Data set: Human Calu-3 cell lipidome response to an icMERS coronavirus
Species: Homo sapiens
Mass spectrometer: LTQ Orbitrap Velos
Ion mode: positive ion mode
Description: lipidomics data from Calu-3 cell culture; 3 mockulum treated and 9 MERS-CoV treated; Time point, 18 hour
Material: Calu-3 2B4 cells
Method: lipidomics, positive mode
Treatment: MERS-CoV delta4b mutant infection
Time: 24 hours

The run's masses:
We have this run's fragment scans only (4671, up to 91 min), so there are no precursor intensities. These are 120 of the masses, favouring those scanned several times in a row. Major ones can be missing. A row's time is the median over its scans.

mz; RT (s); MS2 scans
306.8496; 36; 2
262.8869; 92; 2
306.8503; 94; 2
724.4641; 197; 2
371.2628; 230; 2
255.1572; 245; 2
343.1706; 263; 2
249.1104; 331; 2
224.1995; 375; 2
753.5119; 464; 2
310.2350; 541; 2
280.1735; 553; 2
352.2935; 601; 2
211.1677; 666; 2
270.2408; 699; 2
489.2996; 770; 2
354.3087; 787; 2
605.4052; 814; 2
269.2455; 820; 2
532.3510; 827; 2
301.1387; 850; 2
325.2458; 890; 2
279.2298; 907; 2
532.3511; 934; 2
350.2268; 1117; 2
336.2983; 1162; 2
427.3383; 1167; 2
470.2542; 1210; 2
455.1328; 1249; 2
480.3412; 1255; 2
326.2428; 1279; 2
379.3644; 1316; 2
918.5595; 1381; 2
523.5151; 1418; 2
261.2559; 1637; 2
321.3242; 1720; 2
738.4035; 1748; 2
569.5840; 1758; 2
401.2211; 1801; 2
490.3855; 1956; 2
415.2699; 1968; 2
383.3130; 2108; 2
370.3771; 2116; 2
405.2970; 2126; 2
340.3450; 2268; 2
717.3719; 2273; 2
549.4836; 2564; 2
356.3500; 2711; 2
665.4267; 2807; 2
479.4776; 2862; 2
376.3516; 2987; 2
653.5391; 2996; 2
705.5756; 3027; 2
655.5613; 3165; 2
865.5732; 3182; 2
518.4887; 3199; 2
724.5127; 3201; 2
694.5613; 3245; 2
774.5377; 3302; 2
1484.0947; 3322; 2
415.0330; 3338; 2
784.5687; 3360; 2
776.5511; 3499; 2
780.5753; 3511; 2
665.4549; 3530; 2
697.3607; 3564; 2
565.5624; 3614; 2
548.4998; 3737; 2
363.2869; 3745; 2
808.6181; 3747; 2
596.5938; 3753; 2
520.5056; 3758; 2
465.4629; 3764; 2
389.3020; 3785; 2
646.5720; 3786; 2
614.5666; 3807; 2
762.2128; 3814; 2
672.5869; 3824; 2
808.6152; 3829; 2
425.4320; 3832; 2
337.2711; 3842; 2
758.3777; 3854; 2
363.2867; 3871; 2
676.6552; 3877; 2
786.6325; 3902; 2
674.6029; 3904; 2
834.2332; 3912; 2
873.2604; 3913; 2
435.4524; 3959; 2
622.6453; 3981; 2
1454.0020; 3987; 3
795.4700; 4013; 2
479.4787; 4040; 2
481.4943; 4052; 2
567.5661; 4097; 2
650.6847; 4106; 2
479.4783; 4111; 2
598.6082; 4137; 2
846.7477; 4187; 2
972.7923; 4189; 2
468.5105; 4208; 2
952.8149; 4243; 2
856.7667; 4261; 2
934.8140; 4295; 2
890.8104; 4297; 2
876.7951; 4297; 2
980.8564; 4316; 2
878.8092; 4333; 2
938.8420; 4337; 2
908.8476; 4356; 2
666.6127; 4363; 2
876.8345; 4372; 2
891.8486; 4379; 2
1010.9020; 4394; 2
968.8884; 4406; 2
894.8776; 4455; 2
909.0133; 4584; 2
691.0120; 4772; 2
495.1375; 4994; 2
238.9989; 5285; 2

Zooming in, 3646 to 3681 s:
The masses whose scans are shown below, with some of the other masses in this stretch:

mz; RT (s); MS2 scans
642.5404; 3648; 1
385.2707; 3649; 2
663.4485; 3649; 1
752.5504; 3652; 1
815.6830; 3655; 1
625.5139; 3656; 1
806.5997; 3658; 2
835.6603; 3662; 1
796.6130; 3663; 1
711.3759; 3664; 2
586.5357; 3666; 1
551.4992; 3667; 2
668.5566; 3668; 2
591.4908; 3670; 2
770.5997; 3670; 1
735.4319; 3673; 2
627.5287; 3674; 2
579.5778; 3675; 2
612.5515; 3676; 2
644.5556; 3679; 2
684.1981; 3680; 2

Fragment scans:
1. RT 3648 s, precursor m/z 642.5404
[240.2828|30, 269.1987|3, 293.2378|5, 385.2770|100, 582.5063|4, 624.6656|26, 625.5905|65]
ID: Ion formula probably C41H72NO4+.

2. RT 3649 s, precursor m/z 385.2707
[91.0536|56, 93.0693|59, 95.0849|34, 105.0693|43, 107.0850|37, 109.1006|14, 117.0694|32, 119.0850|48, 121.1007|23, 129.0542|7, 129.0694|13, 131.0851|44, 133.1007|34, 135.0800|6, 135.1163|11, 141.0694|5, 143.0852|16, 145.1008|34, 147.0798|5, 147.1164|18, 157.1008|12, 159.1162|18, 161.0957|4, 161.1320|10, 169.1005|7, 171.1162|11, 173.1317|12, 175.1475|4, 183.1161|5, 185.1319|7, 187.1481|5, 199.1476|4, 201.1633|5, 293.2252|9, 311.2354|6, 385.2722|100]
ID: Composition C25H37O3+; not identified further. Confidence 1.00.
Peak formulas, by exact mass:
91.0536 C7H7+
93.0693 C7H9+
95.0849 C7H11+
105.0693 C8H9+
107.0850 C8H11+
109.1006 C8H13+
117.0694 C9H9+
119.0850 C9H11+
121.1007 C9H13+
129.0542 C6H9O3+
129.0694 C10H9+
131.0851 C10H11+
133.1007 C10H13+
135.0800 C9H11O+
135.1163 C10H15+
141.0694 C11H9+
143.0852 C11H11+
145.1008 C11H13+
147.0798 C10H11O+
147.1164 C11H15+
157.1008 C12H13+
159.1162 C12H15+
161.0957 C11H13O+
161.1320 C12H17+
169.1005 C13H13+
171.1162 C13H15+
173.1317 C13H17+
175.1475 C13H19+
183.1161 C14H15+
185.1319 C14H17+
187.1481 C14H19+
199.1476 C15H19+
201.1633 C15H21+
293.2252 C22H29+ (C3H8O3 lost)
311.2354 C22H31O+ (C3H6O2 lost)
385.2722 precursor

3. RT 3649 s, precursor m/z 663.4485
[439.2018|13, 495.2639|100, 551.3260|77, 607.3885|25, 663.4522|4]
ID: [M+H]+ of C42H63O4P; probably Tris(2,4-di-tert-butylphenyl)phosphate, CC(C)(C)c1ccc(OP(=O)(Oc2ccc(C(C)(C)C)cc2C(C)(C)C)Oc2ccc(C(C)(C)C)cc2C(C)(C)C)c(C(C)(C)C)c1 or a near isomer. Confidence 0.75. Likely class: Organic phosphoric acids and derivatives.
Candidates for C42H63O4P [M+H]+, with the chance of each:
0.40 Tris(2,4-di-tert-butylphenyl)phosphate, CC(C)(C)c1ccc(OP(=O)(Oc2ccc(C(C)(C)C)cc2C(C)(C)C)Oc2ccc(C(C)(C)C)cc2C(C)(C)C)c(C(C)(C)C)c1
0.04 tris(3,5-ditert-butylphenyl) phosphate, CC(C)(C)c1cc(OP(=O)(Oc2cc(C(C)(C)C)cc(C(C)(C)C)c2)Oc2cc(C(C)(C)C)cc(C(C)(C)C)c2)cc(C(C)(C)C)c1
0.56 other
Peak formulas, by exact mass:
439.2018 C26H32O4P+
495.2639 C30H40O4P+
551.3260 C34H48O4P+
607.3885 C38H56O4P+ (C4H8 lost)
663.4522 precursor

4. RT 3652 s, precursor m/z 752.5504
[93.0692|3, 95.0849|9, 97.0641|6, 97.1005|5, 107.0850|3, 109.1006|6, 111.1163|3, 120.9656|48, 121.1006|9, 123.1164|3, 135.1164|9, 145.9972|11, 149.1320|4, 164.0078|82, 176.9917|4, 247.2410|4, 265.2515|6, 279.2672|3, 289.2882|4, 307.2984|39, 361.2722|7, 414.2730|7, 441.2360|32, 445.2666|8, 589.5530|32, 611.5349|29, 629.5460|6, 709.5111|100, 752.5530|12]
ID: Likely the lipid PE O-36:2 (C41H80NO7P, [M+Na]+). This ion alone may not settle the call. Confidence 0.75.
Peak formulas, by exact mass:
95.0849 C7H11+
97.0641 C6H9O+
97.1005 C7H13+
109.1006 C8H13+
121.1006 C9H13+
135.1164 C10H15+
145.9972 C2H6NNaO3P+
149.1320 C11H17+
164.0078 C2H8NNaO4P+
176.9917 C3H7NaO5P+
265.2515 C18H33O+
289.2882 C21H37+
307.2984 C21H39O+
361.2722 C23H37O3+
414.2730 C20H42NNaO4P+
441.2360 C21H39NaO6P+
445.2666 C21H43NaO6P+
611.5349 C39H72NaO3+
629.5460 C39H74NaO4+
709.5111 C39H75NaO7P+ (C2H5N lost)
752.5530 precursor

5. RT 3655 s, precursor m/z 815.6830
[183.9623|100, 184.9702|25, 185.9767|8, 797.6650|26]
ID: Ion formula probably C47H94N2O6P+. The selected precursor is its M+2 isotope peak.

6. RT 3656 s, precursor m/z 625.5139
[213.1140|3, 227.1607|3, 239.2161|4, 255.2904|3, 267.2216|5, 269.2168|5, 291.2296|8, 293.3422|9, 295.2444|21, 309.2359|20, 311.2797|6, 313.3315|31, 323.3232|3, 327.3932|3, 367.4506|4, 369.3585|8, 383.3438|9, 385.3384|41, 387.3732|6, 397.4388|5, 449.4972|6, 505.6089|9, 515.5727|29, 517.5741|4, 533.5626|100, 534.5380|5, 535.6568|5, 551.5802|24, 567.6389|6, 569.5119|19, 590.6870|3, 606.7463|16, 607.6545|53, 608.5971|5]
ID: Ion formula probably C41H69O4+. Much of the strong signal is not assigned to this ion.

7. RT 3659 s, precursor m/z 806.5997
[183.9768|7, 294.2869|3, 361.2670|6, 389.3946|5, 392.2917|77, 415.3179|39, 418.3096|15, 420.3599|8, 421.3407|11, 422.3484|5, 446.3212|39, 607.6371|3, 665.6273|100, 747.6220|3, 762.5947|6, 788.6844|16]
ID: Ion formula probably C47H85NO7P+.

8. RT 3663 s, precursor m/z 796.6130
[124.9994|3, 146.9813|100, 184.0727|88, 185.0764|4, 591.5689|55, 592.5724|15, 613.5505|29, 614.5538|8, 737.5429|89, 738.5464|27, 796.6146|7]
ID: Ion formula probably C44H88NNaO7P+. Confidence 0.80. Likely class: Glycerophospholipids.
Peak formulas, by exact mass:
146.9813 C2H5NaO4P+
591.5689 C39H75O3+
613.5505 C39H74NaO3+
737.5429 C41H79NaO7P+ (C3H9N lost)
796.6146 precursor

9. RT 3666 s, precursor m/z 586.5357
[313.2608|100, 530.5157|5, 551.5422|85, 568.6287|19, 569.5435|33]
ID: Composition C35H72NO5+; not identified further. A better scan would help confirm this.

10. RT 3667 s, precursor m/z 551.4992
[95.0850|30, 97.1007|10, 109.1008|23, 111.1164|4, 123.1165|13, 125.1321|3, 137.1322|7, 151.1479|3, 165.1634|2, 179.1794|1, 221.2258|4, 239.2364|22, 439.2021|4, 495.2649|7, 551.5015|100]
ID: Composition C35H67O4+; not identified further. Confidence 1.00.
Peak formulas, by exact mass:
95.0850 C7H11+
97.1007 C7H13+
109.1008 C8H13+
111.1164 C8H15+
123.1165 C9H15+
125.1321 C9H17+
137.1322 C10H17+
151.1479 C11H19+
165.1634 C12H21+
221.2258 C16H29+
239.2364 C16H31O+
551.5015 precursor

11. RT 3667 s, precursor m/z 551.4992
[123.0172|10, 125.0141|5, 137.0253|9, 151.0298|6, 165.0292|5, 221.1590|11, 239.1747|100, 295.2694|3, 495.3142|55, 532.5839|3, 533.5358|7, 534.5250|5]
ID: Composition C35H67O4+; not identified further. A better scan would help confirm this.

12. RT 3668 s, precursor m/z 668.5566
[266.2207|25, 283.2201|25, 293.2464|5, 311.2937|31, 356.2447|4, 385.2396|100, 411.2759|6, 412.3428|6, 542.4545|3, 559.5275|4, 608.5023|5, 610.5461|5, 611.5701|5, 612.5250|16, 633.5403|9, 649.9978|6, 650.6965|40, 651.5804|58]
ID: Ion formula probably C43H74NO4+. A better scan would help confirm this.

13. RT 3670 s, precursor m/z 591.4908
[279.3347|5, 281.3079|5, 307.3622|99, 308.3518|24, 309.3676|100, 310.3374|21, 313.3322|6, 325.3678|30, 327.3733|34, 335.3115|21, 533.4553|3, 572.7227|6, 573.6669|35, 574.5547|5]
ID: Composition C35H68NaO5+; not identified further. A better scan would help confirm this.

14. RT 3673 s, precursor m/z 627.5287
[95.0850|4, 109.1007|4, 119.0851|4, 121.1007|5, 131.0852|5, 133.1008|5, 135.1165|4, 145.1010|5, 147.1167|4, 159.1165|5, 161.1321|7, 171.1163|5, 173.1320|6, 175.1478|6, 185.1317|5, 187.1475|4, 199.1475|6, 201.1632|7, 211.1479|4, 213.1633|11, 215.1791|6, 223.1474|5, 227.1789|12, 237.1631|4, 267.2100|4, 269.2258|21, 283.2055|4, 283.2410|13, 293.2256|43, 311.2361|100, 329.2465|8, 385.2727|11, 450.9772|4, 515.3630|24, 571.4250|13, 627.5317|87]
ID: Composition C41H71O4+; not identified further. Confidence 0.99. Likely class: Glycerolipids.
Peak formulas, by exact mass:
109.1007 C8H13+
119.0851 C9H11+
121.1007 C9H13+
131.0852 C10H11+
133.1008 C10H13+
135.1165 C10H15+
145.1010 C11H13+
159.1165 C12H15+
161.1321 C12H17+
171.1163 C13H15+
173.1320 C13H17+
175.1478 C13H19+
185.1317 C14H17+
187.1475 C14H19+
199.1475 C15H19+
201.1632 C15H21+
211.1479 C16H19+
213.1633 C16H21+
215.1791 C16H23+
223.1474 C17H19+
227.1789 C17H23+
267.2100 C20H27+
269.2258 C20H29+
283.2055 C20H27O+
283.2410 C21H31+
293.2256 C22H29+
311.2361 C22H31O+
329.2465 C22H33O2+
385.2727 C25H37O3+
627.5317 precursor

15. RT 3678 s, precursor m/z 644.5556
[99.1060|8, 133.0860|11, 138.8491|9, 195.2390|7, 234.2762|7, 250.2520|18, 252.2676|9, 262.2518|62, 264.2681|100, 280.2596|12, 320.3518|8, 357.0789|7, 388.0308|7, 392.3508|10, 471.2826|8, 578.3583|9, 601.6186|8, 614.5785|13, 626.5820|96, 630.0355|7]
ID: Composition C41H74NO4+; not identified further. This ion alone may not settle the call. Confidence 0.91.
Peak formulas, by exact mass:
250.2520 C17H32N+
252.2676 C17H34N+
262.2518 C18H32N+
264.2681 C18H34N+
392.3508 C25H46NO2+

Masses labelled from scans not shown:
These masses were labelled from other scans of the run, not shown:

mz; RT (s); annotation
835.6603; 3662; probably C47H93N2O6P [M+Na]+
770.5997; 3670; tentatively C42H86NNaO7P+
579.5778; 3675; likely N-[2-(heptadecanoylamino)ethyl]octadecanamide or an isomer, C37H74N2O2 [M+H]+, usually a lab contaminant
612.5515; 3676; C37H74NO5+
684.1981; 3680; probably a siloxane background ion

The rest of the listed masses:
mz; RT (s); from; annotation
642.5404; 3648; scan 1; tentatively C41H72NO4+
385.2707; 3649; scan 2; C25H37O3+
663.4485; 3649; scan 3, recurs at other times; likely Tris(2,4-di-tert-butylphenyl)phosphate or an isomer, C42H63O4P [M+H]+, usually a lab contaminant (perhaps background, or a peak's tail)
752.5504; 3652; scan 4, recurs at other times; likely PE O-36:2, C41H80NO7P [M+Na]+ (perhaps background, or a peak's tail)
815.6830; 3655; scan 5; perhaps an isotope peak of C47H94N2O6P+
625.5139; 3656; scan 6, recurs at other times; tentatively C41H69O4+ (the spectrum may be mixed) (perhaps background, or a peak's tail)
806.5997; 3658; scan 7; tentatively C47H85NO7P+
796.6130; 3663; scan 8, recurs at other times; tentatively C44H88NNaO7P+ (perhaps background, or a peak's tail)
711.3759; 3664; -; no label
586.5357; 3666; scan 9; probably C35H72NO5+
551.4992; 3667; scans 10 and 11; C35H67O4+
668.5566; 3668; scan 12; tentatively C43H74NO4+
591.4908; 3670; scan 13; probably C35H68NaO5+
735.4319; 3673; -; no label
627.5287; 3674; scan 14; C41H71O4+
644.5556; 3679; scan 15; probably C41H74NO4+